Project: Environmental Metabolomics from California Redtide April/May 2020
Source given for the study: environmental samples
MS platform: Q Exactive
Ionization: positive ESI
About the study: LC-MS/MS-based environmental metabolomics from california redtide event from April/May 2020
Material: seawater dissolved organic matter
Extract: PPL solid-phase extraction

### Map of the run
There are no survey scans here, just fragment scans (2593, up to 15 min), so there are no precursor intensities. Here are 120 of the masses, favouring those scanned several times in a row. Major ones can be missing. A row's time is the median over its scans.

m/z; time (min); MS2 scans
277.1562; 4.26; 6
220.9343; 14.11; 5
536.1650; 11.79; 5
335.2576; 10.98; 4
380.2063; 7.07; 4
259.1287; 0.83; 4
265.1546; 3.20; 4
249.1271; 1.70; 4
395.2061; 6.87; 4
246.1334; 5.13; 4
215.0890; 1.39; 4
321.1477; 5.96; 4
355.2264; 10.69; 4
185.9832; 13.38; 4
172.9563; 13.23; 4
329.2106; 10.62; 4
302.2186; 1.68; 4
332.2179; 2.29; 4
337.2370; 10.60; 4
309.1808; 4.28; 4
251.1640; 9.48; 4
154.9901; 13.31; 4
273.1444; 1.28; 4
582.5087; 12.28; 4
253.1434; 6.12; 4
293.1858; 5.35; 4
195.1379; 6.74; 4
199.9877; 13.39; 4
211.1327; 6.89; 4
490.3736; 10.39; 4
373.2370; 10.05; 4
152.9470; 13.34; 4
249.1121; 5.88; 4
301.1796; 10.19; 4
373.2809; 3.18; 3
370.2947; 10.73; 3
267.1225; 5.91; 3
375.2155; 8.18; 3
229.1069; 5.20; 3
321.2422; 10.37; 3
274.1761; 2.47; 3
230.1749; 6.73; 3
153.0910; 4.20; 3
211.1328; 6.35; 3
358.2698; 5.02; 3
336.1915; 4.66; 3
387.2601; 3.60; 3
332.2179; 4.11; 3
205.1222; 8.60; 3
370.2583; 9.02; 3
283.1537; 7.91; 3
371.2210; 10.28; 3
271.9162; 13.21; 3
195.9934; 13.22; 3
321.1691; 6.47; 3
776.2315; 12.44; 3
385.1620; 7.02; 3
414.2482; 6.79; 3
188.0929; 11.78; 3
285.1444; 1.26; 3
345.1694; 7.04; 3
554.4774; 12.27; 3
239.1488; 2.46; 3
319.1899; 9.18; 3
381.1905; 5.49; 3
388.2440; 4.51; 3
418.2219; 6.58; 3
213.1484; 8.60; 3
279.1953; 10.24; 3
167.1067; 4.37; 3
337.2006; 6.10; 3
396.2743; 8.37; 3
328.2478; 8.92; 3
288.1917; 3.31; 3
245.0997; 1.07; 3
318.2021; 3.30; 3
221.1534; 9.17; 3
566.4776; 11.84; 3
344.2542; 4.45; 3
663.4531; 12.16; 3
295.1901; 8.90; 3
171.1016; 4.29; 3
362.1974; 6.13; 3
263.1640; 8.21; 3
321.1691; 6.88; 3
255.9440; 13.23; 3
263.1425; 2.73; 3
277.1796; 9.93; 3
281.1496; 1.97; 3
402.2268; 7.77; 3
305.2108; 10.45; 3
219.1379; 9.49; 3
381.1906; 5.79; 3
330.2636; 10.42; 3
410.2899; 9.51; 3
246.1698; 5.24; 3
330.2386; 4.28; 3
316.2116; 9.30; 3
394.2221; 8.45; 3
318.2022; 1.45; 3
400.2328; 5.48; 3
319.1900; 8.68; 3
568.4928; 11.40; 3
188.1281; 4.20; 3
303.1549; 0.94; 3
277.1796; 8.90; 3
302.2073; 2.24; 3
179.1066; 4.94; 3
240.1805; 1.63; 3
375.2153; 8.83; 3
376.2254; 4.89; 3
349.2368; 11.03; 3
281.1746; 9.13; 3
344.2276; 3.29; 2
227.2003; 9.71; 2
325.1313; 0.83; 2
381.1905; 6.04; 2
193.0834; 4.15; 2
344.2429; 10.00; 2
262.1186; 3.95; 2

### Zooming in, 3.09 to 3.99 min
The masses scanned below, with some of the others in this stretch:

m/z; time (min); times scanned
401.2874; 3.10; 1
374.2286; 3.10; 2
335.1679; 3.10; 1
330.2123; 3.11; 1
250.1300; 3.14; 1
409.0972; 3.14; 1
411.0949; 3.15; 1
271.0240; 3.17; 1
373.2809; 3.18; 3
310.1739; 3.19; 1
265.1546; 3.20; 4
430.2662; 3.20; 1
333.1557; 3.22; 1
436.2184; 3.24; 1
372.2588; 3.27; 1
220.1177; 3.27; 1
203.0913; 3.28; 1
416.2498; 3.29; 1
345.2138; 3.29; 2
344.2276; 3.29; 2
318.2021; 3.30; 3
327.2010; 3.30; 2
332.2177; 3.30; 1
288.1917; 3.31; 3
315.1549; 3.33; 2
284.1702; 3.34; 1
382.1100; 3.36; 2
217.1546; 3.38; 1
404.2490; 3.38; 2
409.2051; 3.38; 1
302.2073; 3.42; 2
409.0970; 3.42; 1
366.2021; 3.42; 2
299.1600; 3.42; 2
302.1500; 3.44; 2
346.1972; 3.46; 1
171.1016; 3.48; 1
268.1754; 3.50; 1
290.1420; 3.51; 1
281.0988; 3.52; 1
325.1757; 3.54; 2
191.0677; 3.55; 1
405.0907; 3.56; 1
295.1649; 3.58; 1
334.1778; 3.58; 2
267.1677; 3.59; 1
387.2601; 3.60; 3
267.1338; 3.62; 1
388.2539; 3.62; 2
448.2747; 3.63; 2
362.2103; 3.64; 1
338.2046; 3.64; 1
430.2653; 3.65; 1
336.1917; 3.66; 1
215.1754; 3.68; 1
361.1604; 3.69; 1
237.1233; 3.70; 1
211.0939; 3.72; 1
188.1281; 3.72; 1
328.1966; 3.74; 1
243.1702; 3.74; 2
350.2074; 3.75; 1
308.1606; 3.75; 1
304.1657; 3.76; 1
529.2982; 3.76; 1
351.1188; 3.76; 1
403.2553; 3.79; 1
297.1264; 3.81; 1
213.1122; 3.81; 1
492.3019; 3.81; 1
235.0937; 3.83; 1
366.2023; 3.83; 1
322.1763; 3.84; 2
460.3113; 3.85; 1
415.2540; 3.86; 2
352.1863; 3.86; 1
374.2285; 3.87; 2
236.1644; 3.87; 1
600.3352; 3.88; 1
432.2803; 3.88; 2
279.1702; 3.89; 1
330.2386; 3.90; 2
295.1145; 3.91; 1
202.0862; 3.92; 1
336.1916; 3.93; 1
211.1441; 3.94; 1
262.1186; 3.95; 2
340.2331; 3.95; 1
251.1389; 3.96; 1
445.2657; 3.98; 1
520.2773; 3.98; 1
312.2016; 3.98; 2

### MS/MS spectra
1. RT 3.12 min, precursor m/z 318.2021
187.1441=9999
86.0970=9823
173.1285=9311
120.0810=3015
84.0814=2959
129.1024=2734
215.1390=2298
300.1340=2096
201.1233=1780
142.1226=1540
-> Likely formula C14H27N3O5 ([M+H]+, ion C14H28N3O5+).
Peak assignments:
- 215.1390 C10H19N2O3+
- 201.1233 C9H17N2O3+
- 187.1441 C9H19N2O2+
- 173.1285 C8H17N2O2+
- 142.1226 C8H16NO+
- 129.1024 C6H13N2O+
- 120.0810 C8H10N+
- 86.0970 C5H12N+
- 84.0814 C5H10N+

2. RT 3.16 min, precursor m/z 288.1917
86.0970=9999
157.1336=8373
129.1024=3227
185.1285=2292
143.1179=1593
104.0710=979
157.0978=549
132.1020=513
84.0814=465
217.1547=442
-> Likely formula C13H25N3O4 ([M+H]+, ion C13H26N3O4+). Likely class: Polypeptides.
Peak assignments:
- 217.1547 C10H21N2O3+ (C3H5NO lost)
- 185.1285 C9H17N2O2+
- 157.1336 C8H17N2O+
- 157.0978 C7H13N2O2+
- 143.1179 C7H15N2O+
- 132.1020 C6H14NO2+
- 129.1024 C6H13N2O+
- 104.0710 C4H10NO2+
- 86.0970 C5H12N+
- 84.0814 C5H10N+

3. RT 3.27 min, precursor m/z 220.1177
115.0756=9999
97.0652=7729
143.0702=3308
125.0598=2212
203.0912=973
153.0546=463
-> The ion is C9H18NO5+.
Peak assignments:
- 203.0912 C9H15O5+ (NH3 lost)
- 153.0546 C8H9O3+
- 143.0702 C7H11O3+ (C2H7NO2 lost)
- 125.0598 C7H9O2+
- 115.0756 C6H11O2+
- 97.0652 C6H9O+

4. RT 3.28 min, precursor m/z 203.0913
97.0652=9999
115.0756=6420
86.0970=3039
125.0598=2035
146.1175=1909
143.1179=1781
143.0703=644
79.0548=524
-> Small ions: 143.0703 C7H11O3+, 125.0598 C7H9O2+, 115.0756 C6H11O2+, 97.0652 C6H9O+, 79.0548 C6H7+.

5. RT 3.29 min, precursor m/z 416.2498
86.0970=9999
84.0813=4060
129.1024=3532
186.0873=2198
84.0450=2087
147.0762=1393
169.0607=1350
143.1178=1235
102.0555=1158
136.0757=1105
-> Likely formula C18H33N5O6 ([M+H]+, ion C18H34N5O6+).
Peak assignments:
- 186.0873 C7H12N3O3+
- 169.0607 C7H9N2O3+
- 147.0762 C5H11N2O3+
- 143.1178 C7H15N2O+
- 136.0757 C8H10NO+
- 129.1024 C6H13N2O+
- 102.0555 C4H8NO2+
- 86.0970 C5H12N+
- 84.0813 C5H10N+
- 84.0450 C4H6NO+

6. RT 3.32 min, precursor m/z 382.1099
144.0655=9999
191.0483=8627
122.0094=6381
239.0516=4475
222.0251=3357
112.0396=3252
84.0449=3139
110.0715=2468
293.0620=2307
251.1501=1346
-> Likely formula C13H23N3O6S2 ([M+H]+, ion C13H24N3O6S2+).
Peak assignments:
- 293.0620 C10H17N2O4S2+ (C3H7NO2 lost)
- 251.1501 C11H23O6+
- 239.0516 C7H15N2O3S2+
- 222.0251 C7H12NO3S2+
- 191.0483 C6H11N2O3S+
- 144.0655 C6H10NO3+
- 112.0396 C5H6NO2+
- 110.0715 C5H8N3+
- 84.0449 C4H6NO+

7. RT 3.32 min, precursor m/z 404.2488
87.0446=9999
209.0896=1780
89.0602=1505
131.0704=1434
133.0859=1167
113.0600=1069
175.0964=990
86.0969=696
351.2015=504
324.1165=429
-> Small ions: 131.0704 C6H11O3+, 113.0600 C6H9O2+, 89.0602 C4H9O2+, 87.0446 C4H7O2+, 86.0969 C5H12N+.

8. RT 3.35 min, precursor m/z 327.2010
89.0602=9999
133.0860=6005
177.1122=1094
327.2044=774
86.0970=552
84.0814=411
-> C14H30O8, seen as [M+H]+; assigned to heptaethylene glycol, OCCOCCOCCOCCOCCOCCOCCO. Likely class: Organooxygen compounds.
Peak assignments:
- 327.2044 C14H31O8+ precursor
- 177.1122 C8H17O4+ from *CCOCCOCCOCCO
- 89.0602 C4H9O2+ from *CCOCCO
Possible structures for C14H30O8 [M+H]+ (probability):
- heptaethylene glycol, OCCOCCOCCOCCOCCOCCOCCO (0.94)
- none of these (0.06)

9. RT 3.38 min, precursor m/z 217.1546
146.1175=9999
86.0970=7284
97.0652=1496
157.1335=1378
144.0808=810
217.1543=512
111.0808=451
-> Likely formula C10H20N2O3 ([M+H]+, ion C10H21N2O3+).
Peak assignments:
- 217.1543 C10H21N2O3+ precursor
- 157.1335 C8H17N2O+ (C2H4O2 lost)
- 146.1175 C7H16NO2+ (C3H5NO lost)
- 111.0808 C7H11O+
- 97.0652 C6H9O+
- 86.0970 C5H12N+

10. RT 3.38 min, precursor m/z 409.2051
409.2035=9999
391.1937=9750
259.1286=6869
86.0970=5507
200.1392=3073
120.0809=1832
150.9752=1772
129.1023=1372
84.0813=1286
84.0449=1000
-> Small ions: 129.1023 C6H13N2O+, 120.0809 C8H10N+, 86.0970 C5H12N+, 84.0813 C5H10N+, 84.0449 C4H6NO+. Formula candidates: C14H29N6O8+ 0.10.

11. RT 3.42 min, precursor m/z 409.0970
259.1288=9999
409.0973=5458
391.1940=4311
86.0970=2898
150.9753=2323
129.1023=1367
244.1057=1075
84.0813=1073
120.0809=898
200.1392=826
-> Small ions: 129.1023 C6H13N2O+, 120.0809 C8H10N+, 86.0970 C5H12N+, 84.0813 C5H10N+.

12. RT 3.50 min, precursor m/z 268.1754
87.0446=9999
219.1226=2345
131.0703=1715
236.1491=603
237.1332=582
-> The ion is C11H26NO6+.
Peak assignments:
- 237.1332 C10H21O6+ (CH5N lost)
- 236.1491 C10H22NO5+ (CH4O lost)
- 219.1226 C10H19O5+
- 131.0703 C6H11O3+
- 87.0446 C4H7O2+

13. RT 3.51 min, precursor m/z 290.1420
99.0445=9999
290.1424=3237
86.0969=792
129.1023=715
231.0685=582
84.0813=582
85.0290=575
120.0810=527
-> The ion is C13H24NO4S+.
Peak assignments:
- 290.1424 C13H24NO4S+ precursor
- 231.0685 C10H15O4S+ (C3H9N lost)
- 120.0810 C8H10N+
- 99.0445 C5H7O2+
- 86.0969 C5H12N+
- 85.0290 C4H5O2+
- 84.0813 C5H10N+

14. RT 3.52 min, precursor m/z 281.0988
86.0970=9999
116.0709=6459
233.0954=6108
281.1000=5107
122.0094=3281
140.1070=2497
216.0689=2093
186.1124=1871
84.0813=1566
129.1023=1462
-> Likely formula C10H20N2O3S2 ([M+H]+, ion C10H21N2O3S2+). Likely class: Carboxylic acids and derivatives.
Peak assignments:
- 281.1000 C10H21N2O3S2+ precursor
- 233.0954 C9H17N2O3S+ (CH4S lost)
- 216.0689 C9H14NO3S+
- 186.1124 C9H16NO3+ (CH5NS2 lost)
- 140.1070 C8H14NO+
- 129.1023 C6H13N2O+
- 122.0094 C3H8NS2+
- 116.0709 C5H10NO2+
- 86.0970 C5H12N+
- 84.0813 C5H10N+
Possible structures for C10H20N2O3S2 [M+H]+ (probability):
- CCC(C)C(NC(=O)C(N)CSSC)C(=O)O (in silico) (0.15)
- CSSCC(N)C(=O)NC(CC(C)C)C(=O)O (in silico) (0.05)
- none of these (0.80)

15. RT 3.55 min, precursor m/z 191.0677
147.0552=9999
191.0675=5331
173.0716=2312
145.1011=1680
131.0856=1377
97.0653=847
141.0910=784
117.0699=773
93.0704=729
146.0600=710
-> The ion is C9H12NaO3+. Another ion of the same compound would help confirm this.

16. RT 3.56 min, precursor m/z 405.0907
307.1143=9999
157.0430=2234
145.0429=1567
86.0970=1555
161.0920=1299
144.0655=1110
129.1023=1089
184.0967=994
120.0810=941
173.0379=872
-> Likely formula C12H25N2O7PS2 ([M+H]+, ion C12H26N2O7PS2+). Likely class: Carboxylic acids and derivatives.
Peak assignments:
- 307.1143 C12H23N2O3S2+ (H3PO4 lost)
- 184.0967 C9H14NO3+
- 173.0379 C6H9N2O2S+
- 161.0920 C6H13N2O3+
- 157.0430 C6H9N2OS+
- 145.0429 C5H9N2OS+
- 144.0655 C6H10NO3+
- 129.1023 C6H13N2O+
- 120.0810 C8H10N+
- 86.0970 C5H12N+
Possible structures for C12H25N2O7PS2 [M+H]+ (probability):
- CSSCCNC(=O)CCNC(=O)C(O)C(C)(C)COP(=O)(O)O (0.47)
- none of these (0.53)

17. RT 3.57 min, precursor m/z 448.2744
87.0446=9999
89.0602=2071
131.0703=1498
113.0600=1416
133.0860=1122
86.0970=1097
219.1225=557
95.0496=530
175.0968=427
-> Tentative composition C18H42NO11+.
Peak assignments:
- 219.1225 C10H19O5+
- 175.0968 C8H15O4+
- 131.0703 C6H11O3+
- 113.0600 C6H9O2+
- 95.0496 C6H7O+
- 89.0602 C4H9O2+
- 87.0446 C4H7O2+

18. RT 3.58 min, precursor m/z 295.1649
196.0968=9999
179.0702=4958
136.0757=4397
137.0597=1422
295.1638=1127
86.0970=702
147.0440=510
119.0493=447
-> Likely formula C15H22N2O4 ([M+H]+, ion C15H23N2O4+). Likely class: Carboxylic acids and derivatives.
Peak assignments:
- 295.1638 C15H23N2O4+ precursor
- 196.0968 C10H14NO3+ (C5H9NO lost)
- 179.0702 C10H11O3+
- 147.0440 C9H7O2+
- 137.0597 C8H9O2+
- 136.0757 C8H10NO+
- 119.0493 C8H7O+
- 86.0970 C5H12N+
Possible structures for C15H22N2O4 [M+H]+ (probability):
- COC(=O)C(Cc1ccc(O)cc1)NC(=O)C(N)C(C)C (0.18)
- none of these (0.82)

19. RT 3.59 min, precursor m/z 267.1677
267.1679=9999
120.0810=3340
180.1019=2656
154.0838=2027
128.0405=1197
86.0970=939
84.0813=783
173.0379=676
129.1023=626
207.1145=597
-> Likely formula C12H24N2O3 ([M+Na]+, ion C12H24N2NaO3+).
Peak assignments:
- 267.1679 C12H24N2NaO3+ precursor
- 180.1019 C10H14NO2+
- 154.0838 C6H13NNaO2+
- 129.1023 C6H13N2O+
- 120.0810 C8H10N+
- 86.0970 C5H12N+
- 84.0813 C5H10N+

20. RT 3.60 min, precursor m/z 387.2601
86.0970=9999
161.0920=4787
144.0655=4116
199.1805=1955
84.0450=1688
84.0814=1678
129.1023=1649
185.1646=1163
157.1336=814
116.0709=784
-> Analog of isoleucylisoleucyllysine (CCC(C)C(N)C(=O)NC(C(=O)NC(CCCCN)C(=O)O)C(C)CC); mass difference +13.9793, +O -H2. (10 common, 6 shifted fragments) So [M+H]+ of C18H34N4O5. Probably CH2 oxidized to a carbonyl; the site is not known. The formula is firmer than the structure.
Peak assignments:
- 199.1805 C11H23N2O+
- 161.0920 C6H13N2O3+
- 144.0655 C6H10NO3+
- 129.1023 C6H13N2O+
- 116.0709 C5H10NO2+
- 86.0970 C5H12N+
- 84.0814 C5H10N+
- 84.0450 C4H6NO+

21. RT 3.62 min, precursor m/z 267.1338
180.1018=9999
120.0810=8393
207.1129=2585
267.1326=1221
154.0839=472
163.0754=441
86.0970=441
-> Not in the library, but it fragments like 3-hydroxypentanoyl phenylalanine (CCC(O)CC(=O)NC(Cc1ccccc1)C(=O)O) offset by +0.9952 = +N -CH. (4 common, 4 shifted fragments) Ion C13H19N2O4+, neutral C13H18N2O4. Treat the relationship as a lead only.
Peak assignments:
- 267.1326 C13H19N2O4+ precursor
- 207.1129 C11H15N2O2+ (C2H4O2 lost)
- 180.1018 C10H14NO2+ (C3H5NO2 lost)
- 163.0754 C10H11O2+
- 120.0810 C8H10N+

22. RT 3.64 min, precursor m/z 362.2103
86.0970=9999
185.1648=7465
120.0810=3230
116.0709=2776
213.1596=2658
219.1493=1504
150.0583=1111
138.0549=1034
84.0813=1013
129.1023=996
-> Tentatively Leu-Val-Met, CSCCC(NC(=O)C(NC(=O)C(N)CC(C)C)C(C)C)C(=O)O or a related isomer (C16H31N3O4S, [M+H]+).
Peak assignments:
- 219.1493 C13H19N2O+
- 213.1596 C11H21N2O2+
- 185.1648 C10H21N2O+
- 150.0583 C5H12NO2S+
- 138.0549 C7H8NO2+
- 129.1023 C6H13N2O+
- 120.0810 C8H10N+
- 116.0709 C5H10NO2+
- 86.0970 C5H12N+
- 84.0813 C5H10N+

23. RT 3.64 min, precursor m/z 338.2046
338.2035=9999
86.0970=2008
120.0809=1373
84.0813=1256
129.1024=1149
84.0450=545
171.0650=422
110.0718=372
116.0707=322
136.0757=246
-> Likely formula C15H29N3O4 ([M+Na]+, ion C15H29N3NaO4+). Another ion of the same compound would help confirm this.
Peak assignments:
- 338.2035 C15H29N3NaO4+ precursor
- 171.0650 C8H11O4+
- 136.0757 C8H10NO+
- 129.1024 C6H13N2O+
- 120.0809 C8H10N+
- 116.0707 C5H10NO2+
- 110.0718 C5H8N3+
- 86.0970 C5H12N+
- 84.0813 C5H10N+
- 84.0450 C4H6NO+

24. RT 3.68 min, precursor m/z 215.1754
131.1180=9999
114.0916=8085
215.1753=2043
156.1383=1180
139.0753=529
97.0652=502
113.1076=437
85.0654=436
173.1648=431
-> Likely formula C11H22N2O2 ([M+H]+, ion C11H23N2O2+).
Peak assignments:
- 215.1753 C11H23N2O2+ precursor
- 173.1648 C9H21N2O+ (C2H2O lost)
- 156.1383 C9H18NO+ (C2H5NO lost)
- 131.1180 C6H15N2O+ (C5H8O lost)
- 114.0916 C6H12NO+
- 113.1076 C6H13N2+
- 97.0652 C6H9O+
- 85.0654 C5H9O+

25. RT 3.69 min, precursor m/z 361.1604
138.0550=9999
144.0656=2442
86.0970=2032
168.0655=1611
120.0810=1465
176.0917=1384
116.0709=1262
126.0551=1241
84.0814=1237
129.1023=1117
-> Tentative composition C15H25N2O8+.
Peak assignments:
- 176.0917 C7H14NO4+
- 168.0655 C8H10NO3+
- 144.0656 C6H10NO3+
- 138.0550 C7H8NO2+
- 129.1023 C6H13N2O+
- 126.0551 C6H8NO2+
- 120.0810 C8H10N+
- 116.0709 C5H10NO2+
- 86.0970 C5H12N+
- 84.0814 C5H10N+
Possible structures (probability):
- COC(=O)C(C)NC(=O)C(C)OC1C(O)C2COC(O2)C1NC(C)=O as [M+H]+ (in silico) (0.09)
- COC(=O)C(C)NC(=O)C(C)OC1C(O)C(CO)OC(O)C1NC(C)=O as [M+H-H2O]+ (in silico) (0.04)
- none of these (0.87)

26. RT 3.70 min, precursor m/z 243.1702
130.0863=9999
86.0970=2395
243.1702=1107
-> Likely formula C12H22N2O3 ([M+H]+, ion C12H23N2O3+).
Peak assignments:
- 243.1702 C12H23N2O3+ precursor
- 130.0863 C6H12NO2+
- 86.0970 C5H12N+

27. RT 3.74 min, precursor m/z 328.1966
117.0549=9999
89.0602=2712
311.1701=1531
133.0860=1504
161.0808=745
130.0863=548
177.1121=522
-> The ion is C13H30NO8+. Likely class: Carboxylic acids and derivatives.
Peak assignments:
- 311.1701 C13H27O8+ (NH3 lost)
- 177.1121 C8H17O4+
- 161.0808 C7H13O4+
- 117.0549 C5H9O3+
- 89.0602 C4H9O2+

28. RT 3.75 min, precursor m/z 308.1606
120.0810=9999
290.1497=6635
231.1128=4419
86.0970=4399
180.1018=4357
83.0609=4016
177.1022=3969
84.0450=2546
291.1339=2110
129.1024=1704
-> Likely formula C15H21N3O4 ([M+H]+, ion C15H22N3O4+).
Peak assignments:
- 291.1339 C15H19N2O4+ (NH3 lost)
- 290.1497 C15H20N3O3+ (H2O lost)
- 231.1128 C13H15N2O2+ (C2H7NO2 lost)
- 180.1018 C10H14NO2+
- 177.1022 C10H13N2O+
- 129.1024 C6H13N2O+
- 120.0810 C8H10N+
- 86.0970 C5H12N+
- 84.0450 C4H6NO+
- 83.0609 C4H7N2+
Possible structures for C15H21N3O4 [M+H]+ (probability):
- COC(=O)C(Cc1ccccc1)NC(=O)C(N)CCC(N)=O (in silico) (0.21)
- none of these (0.79)

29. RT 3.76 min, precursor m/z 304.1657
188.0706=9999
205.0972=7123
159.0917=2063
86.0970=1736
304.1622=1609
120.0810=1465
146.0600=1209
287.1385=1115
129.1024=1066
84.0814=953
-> Tentatively Val-trp, CC(C)C(N)C(=O)NC(Cc1c[nH]c2ccccc12)C(=O)O or a related isomer (C16H21N3O3, [M+H]+). Likely class: Carboxylic acids and derivatives.
Peak assignments:
- 287.1385 C16H19N2O3+ (NH3 lost)
- 205.0972 C11H13N2O2+ (C5H9NO lost)
- 188.0706 C11H10NO2+
- 159.0917 C10H11N2+
- 146.0600 C9H8NO+
- 129.1024 C6H13N2O+
- 120.0810 C8H10N+
- 86.0970 C5H12N+
- 84.0814 C5H10N+

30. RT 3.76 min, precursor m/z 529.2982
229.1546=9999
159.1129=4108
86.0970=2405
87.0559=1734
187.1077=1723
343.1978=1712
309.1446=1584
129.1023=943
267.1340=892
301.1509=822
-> Small ions: 159.1129 C7H15N2O2+, 129.1023 C6H13N2O+, 87.0559 C3H7N2O+, 86.0970 C5H12N+. Formula candidates: C23H41N6O8+ 0.49.

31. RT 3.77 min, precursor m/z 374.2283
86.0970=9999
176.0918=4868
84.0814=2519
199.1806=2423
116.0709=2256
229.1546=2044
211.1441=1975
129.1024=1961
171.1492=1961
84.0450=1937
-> Likely formula C17H31N3O6 ([M+H]+, ion C17H32N3O6+).
Peak assignments:
- 229.1546 C11H21N2O3+
- 211.1441 C11H19N2O2+
- 199.1806 C11H23N2O+
- 176.0918 C7H14NO4+
- 171.1492 C9H19N2O+
- 129.1024 C6H13N2O+
- 116.0709 C5H10NO2+
- 86.0970 C5H12N+
- 84.0814 C5H10N+
- 84.0450 C4H6NO+
Possible structures for C17H31N3O6 [M+H]+ (probability):
- Leu-Leu-Glu, CC(C)CC(N)C(=O)NC(CC(C)C)C(=O)NC(CCC(=O)O)C(=O)O (0.13)
- Ile-Ile-Glu, CCC(C)C(N)C(=O)NC(C(=O)NC(CCC(=O)O)C(=O)O)C(C)CC (0.05)
- none of these (0.82)

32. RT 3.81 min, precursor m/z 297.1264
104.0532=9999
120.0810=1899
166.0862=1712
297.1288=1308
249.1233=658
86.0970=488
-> C14H20N2O3S, [M+H]+: H-Met-Phe-OH or an isomer (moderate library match). CSCCC(N)C(=O)NC(Cc1ccccc1)C(=O)O.
Peak assignments:
- 297.1288 C14H21N2O3S+ precursor
- 249.1233 C13H17N2O3+ (CH4S lost)
- 166.0862 C9H12NO2+
- 120.0810 C8H10N+
- 104.0532 C4H10NS+
- 86.0970 C5H12N+

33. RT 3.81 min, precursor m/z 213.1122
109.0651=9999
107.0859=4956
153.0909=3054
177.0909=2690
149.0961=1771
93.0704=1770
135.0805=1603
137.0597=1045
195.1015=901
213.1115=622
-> The ion is C11H17O4+.
Peak assignments:
- 213.1115 C11H17O4+ precursor
- 195.1015 C11H15O3+ (H2O lost)
- 177.0909 C11H13O2+ (2 H2O lost)
- 153.0909 C9H13O2+ (C2H4O2 lost)
- 149.0961 C10H13O+ (CH2O2 + H2O lost)
- 137.0597 C8H9O2+ (C3H8O2 lost)
- 135.0805 C9H11O+ (C2H6O3 lost)
- 109.0651 C7H9O+
- 107.0859 C8H11+
- 93.0704 C7H9+

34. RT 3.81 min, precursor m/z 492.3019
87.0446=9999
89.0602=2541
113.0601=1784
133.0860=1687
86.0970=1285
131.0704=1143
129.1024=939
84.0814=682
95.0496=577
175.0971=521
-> Tentatively OCCOCCOCCOCCOCCOOCCOCCOCCOCCOCCO or a related isomer (C20H42O12, [M+NH4]+).
Peak assignments:
- 175.0971 C8H15O4+
- 131.0704 C6H11O3+
- 113.0601 C6H9O2+
- 95.0496 C6H7O+
- 89.0602 C4H9O2+
- 87.0446 C4H7O2+
Possible structures for C20H42O12 [M+NH4]+ (probability):
- OCCOCCOCCOCCOCCOOCCOCCOCCOCCOCCO (0.20)
- none of these (0.80)

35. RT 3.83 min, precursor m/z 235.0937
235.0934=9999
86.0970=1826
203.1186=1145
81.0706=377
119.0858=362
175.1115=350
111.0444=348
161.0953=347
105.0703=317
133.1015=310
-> Small ions: 119.0858 C9H11+, 111.0444 C6H7O2+, 105.0703 C8H9+, 81.0706 C6H9+.

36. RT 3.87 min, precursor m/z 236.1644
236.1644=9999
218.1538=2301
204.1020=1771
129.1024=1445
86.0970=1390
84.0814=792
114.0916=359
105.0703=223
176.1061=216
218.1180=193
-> The ion is C14H22NO2+.
Peak assignments:
- 236.1644 C14H22NO2+ precursor
- 218.1538 C14H20NO+ (H2O lost)
- 114.0916 C6H12NO+
- 105.0703 C8H9+
- 86.0970 C5H12N+
- 84.0814 C5H10N+

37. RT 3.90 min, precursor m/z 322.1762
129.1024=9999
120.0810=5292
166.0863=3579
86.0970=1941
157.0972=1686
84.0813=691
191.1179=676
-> Likely formula C16H23N3O4 ([M+H]+, ion C16H24N3O4+).
Peak assignments:
- 191.1179 C11H15N2O+
- 166.0863 C9H12NO2+
- 157.0972 C7H13N2O2+
- 129.1024 C6H13N2O+
- 120.0810 C8H10N+
- 86.0970 C5H12N+
- 84.0813 C5H10N+

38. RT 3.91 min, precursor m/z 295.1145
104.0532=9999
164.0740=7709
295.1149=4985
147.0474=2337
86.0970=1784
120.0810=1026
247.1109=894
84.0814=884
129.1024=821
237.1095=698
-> Likely formula C11H22N2O3S2 ([M+H]+, ion C11H23N2O3S2+).
Peak assignments:
- 295.1149 C11H23N2O3S2+ precursor
- 247.1109 C10H19N2O3S+ (CH4S lost)
- 237.1095 C9H21N2OS2+ (C2H2O2 lost)
- 164.0740 C6H14NO2S+
- 147.0474 C6H11O2S+
- 129.1024 C6H13N2O+
- 120.0810 C8H10N+
- 104.0532 C4H10NS+
- 86.0970 C5H12N+
- 84.0814 C5H10N+
Possible structures for C11H22N2O3S2 [M+H]+ (probability):
- COC(=O)C(CCSC)NC(=O)C(N)CCSC (in silico) (0.19)
- none of these (0.81)

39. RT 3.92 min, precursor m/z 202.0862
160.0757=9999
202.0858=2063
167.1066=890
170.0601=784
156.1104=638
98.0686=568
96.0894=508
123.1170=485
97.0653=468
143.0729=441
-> The ion is C12H12NO2+.
Peak assignments:
- 202.0858 C12H12NO2+ precursor
- 170.0601 C11H8NO+ (CH4O lost)
- 160.0757 C10H10NO+ (C2H2O lost)
- 97.0653 C6H9O+

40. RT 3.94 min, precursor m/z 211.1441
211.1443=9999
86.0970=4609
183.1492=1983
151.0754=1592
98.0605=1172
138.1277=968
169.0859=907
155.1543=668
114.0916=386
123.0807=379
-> The ion is C11H19N2O2+. A better scan would help confirm this.
Peak assignments:
- 211.1443 C11H19N2O2+ precursor
- 183.1492 C10H19N2O+ (CO lost)
- 155.1543 C9H19N2+ (C2O2 lost)
- 151.0754 C9H11O2+ (C2H8N2 lost)
- 138.1277 C9H16N+ (C2H3NO2 lost)
- 123.0807 C8H11O+ (C3H8N2O lost)
- 114.0916 C6H12NO+ (C5H7NO lost)
- 98.0605 C5H8NO+
- 86.0970 C5H12N+

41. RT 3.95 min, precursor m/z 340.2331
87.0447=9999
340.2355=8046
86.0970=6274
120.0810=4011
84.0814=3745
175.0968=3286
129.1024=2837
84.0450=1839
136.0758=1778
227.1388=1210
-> Small ions: 136.0758 C8H10NO+, 129.1024 C6H13N2O+, 120.0810 C8H10N+, 87.0447 C4H7O2+, 86.0970 C5H12N+, 84.0814 C5H10N+, 84.0450 C4H6NO+. Formula candidates: C15H34NO7+ 0.40.

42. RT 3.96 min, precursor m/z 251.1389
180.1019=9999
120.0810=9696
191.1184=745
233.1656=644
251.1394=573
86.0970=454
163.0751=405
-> Tentatively COC(=O)C(Cc1ccccc1)NC(=O)C(C)N or a related isomer (C13H18N2O3, [M+H]+). Likely class: Carboxylic acids and derivatives.
Peak assignments:
- 251.1394 C13H19N2O3+ precursor
- 191.1184 C11H15N2O+ (C2H4O2 lost)
- 180.1019 C10H14NO2+ (C3H5NO lost)
- 163.0751 C10H11O2+ (C3H8N2O lost)
- 120.0810 C8H10N+
- 86.0970 C5H12N+

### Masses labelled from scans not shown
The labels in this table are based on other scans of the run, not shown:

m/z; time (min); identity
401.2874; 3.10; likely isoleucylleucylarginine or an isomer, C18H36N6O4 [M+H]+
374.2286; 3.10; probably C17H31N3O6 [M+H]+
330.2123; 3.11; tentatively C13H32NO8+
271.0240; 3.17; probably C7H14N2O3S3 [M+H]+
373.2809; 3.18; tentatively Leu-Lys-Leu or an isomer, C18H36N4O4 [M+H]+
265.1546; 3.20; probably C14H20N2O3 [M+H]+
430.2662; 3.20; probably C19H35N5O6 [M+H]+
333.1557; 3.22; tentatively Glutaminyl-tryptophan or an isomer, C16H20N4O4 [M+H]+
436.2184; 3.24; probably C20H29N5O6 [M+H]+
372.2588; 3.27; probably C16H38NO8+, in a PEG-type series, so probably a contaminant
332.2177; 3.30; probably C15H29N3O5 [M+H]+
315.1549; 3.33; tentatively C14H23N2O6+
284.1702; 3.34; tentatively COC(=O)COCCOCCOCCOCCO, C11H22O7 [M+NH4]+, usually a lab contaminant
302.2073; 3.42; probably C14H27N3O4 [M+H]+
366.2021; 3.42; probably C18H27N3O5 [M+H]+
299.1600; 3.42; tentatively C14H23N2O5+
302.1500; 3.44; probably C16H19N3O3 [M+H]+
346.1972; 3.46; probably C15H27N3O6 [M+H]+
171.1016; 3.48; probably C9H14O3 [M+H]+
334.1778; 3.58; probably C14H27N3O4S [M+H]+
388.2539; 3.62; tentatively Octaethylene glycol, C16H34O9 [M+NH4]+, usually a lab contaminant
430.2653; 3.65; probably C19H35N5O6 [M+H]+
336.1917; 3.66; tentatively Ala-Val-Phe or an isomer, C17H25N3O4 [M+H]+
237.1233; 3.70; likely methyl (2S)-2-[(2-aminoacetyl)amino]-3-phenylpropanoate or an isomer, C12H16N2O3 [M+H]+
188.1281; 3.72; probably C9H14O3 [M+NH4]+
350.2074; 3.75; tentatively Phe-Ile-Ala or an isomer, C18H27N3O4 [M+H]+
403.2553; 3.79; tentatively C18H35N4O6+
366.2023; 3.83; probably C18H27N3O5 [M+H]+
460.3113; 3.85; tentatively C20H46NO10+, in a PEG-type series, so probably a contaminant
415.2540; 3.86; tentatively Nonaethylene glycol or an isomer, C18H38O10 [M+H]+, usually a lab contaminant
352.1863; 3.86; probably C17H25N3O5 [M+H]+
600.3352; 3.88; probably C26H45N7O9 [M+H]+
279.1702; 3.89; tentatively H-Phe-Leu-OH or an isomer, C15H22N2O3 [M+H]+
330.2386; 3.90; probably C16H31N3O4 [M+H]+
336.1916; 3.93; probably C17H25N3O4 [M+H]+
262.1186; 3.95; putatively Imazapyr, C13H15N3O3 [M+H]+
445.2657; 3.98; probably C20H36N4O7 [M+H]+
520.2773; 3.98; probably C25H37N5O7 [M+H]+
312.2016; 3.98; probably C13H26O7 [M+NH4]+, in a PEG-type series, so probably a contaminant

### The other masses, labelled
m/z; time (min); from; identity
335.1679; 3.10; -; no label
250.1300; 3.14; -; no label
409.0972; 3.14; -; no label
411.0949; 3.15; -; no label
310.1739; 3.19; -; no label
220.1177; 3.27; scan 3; C9H18NO5+
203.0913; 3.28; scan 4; no label
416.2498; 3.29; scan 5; probably C18H33N5O6 [M+H]+
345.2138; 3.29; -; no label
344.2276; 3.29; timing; probably [M+NH4]+ of the molecule that gives 327.2010 (heptaethylene glycol), usually a lab contaminant
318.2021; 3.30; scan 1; probably C14H27N3O5 [M+H]+
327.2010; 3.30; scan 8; heptaethylene glycol, C14H30O8 [M+H]+, usually a lab contaminant
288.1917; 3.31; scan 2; probably C13H25N3O4 [M+H]+
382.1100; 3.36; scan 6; probably C13H23N3O6S2 [M+H]+
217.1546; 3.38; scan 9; probably C10H20N2O3 [M+H]+
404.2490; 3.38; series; probably an ethoxylated polymer, one of a series with steps of C2H4O
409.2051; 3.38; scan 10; no label
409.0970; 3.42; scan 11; no label
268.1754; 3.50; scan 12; C11H26NO6+, in a PEG-type series, so probably a contaminant
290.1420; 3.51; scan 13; C13H24NO4S+
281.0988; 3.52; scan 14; probably C10H20N2O3S2 [M+H]+
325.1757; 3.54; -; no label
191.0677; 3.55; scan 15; probably C9H12NaO3+
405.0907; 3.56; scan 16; probably C12H25N2O7PS2 [M+H]+
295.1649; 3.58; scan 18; probably C15H22N2O4 [M+H]+
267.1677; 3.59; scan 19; probably C12H24N2O3 [M+Na]+
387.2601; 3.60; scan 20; probably C18H34N4O5 [M+H]+
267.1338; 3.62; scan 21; C13H19N2O4+
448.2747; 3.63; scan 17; tentatively C18H42NO11+, in a PEG-type series, so probably a contaminant
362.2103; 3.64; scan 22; tentatively Leu-Val-Met or an isomer, C16H31N3O4S [M+H]+
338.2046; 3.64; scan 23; probably C15H29N3O4 [M+Na]+
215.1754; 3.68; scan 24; probably C11H22N2O2 [M+H]+
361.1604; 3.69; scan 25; tentatively C15H25N2O8+
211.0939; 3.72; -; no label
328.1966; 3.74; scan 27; C13H30NO8+, in a PEG-type series, so probably a contaminant
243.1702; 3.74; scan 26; probably C12H22N2O3 [M+H]+
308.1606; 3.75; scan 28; probably C15H21N3O4 [M+H]+
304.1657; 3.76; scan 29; tentatively Val-trp or an isomer, C16H21N3O3 [M+H]+
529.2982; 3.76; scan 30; no label
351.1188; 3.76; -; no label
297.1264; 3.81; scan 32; tentatively H-Met-Phe-OH or an isomer, C14H20N2O3S [M+H]+
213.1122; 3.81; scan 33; C11H17O4+
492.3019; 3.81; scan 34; tentatively OCCOCCOCCOCCOCCOOCCOCCOCCOCCOCCO or an isomer, C20H42O12 [M+NH4]+, usually a lab contaminant
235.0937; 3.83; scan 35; no label
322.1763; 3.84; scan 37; probably C16H23N3O4 [M+H]+
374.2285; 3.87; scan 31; probably C17H31N3O6 [M+H]+
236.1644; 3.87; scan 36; C14H22NO2+
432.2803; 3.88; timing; probably [M+NH4]+ of the molecule that gives 415.2540 (tentatively Nonaethylene glycol or an isomer), usually a lab contaminant
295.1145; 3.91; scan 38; probably C11H22N2O3S2 [M+H]+
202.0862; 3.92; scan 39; C12H12NO2+
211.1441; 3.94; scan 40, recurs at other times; probably C11H19N2O2+ (perhaps background, or a peak's tail)
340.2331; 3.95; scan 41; no label
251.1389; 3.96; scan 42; tentatively COC(=O)C(Cc1ccccc1)NC(=O)C(C)N or an isomer, C13H18N2O3 [M+H]+

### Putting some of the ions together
- At 3.30 min, 2 masses probably come from one molecule, heptaethylene glycol (C14H30O8), usually a lab contaminant: 327.2010 [M+H]+ and 344.2276 [M+NH4]+.
- At 3.86 min, 2 masses probably come from one molecule, tentatively Nonaethylene glycol or an isomer (C18H38O10), usually a lab contaminant: 415.2540 [M+H]+ and 432.2803 [M+NH4]+.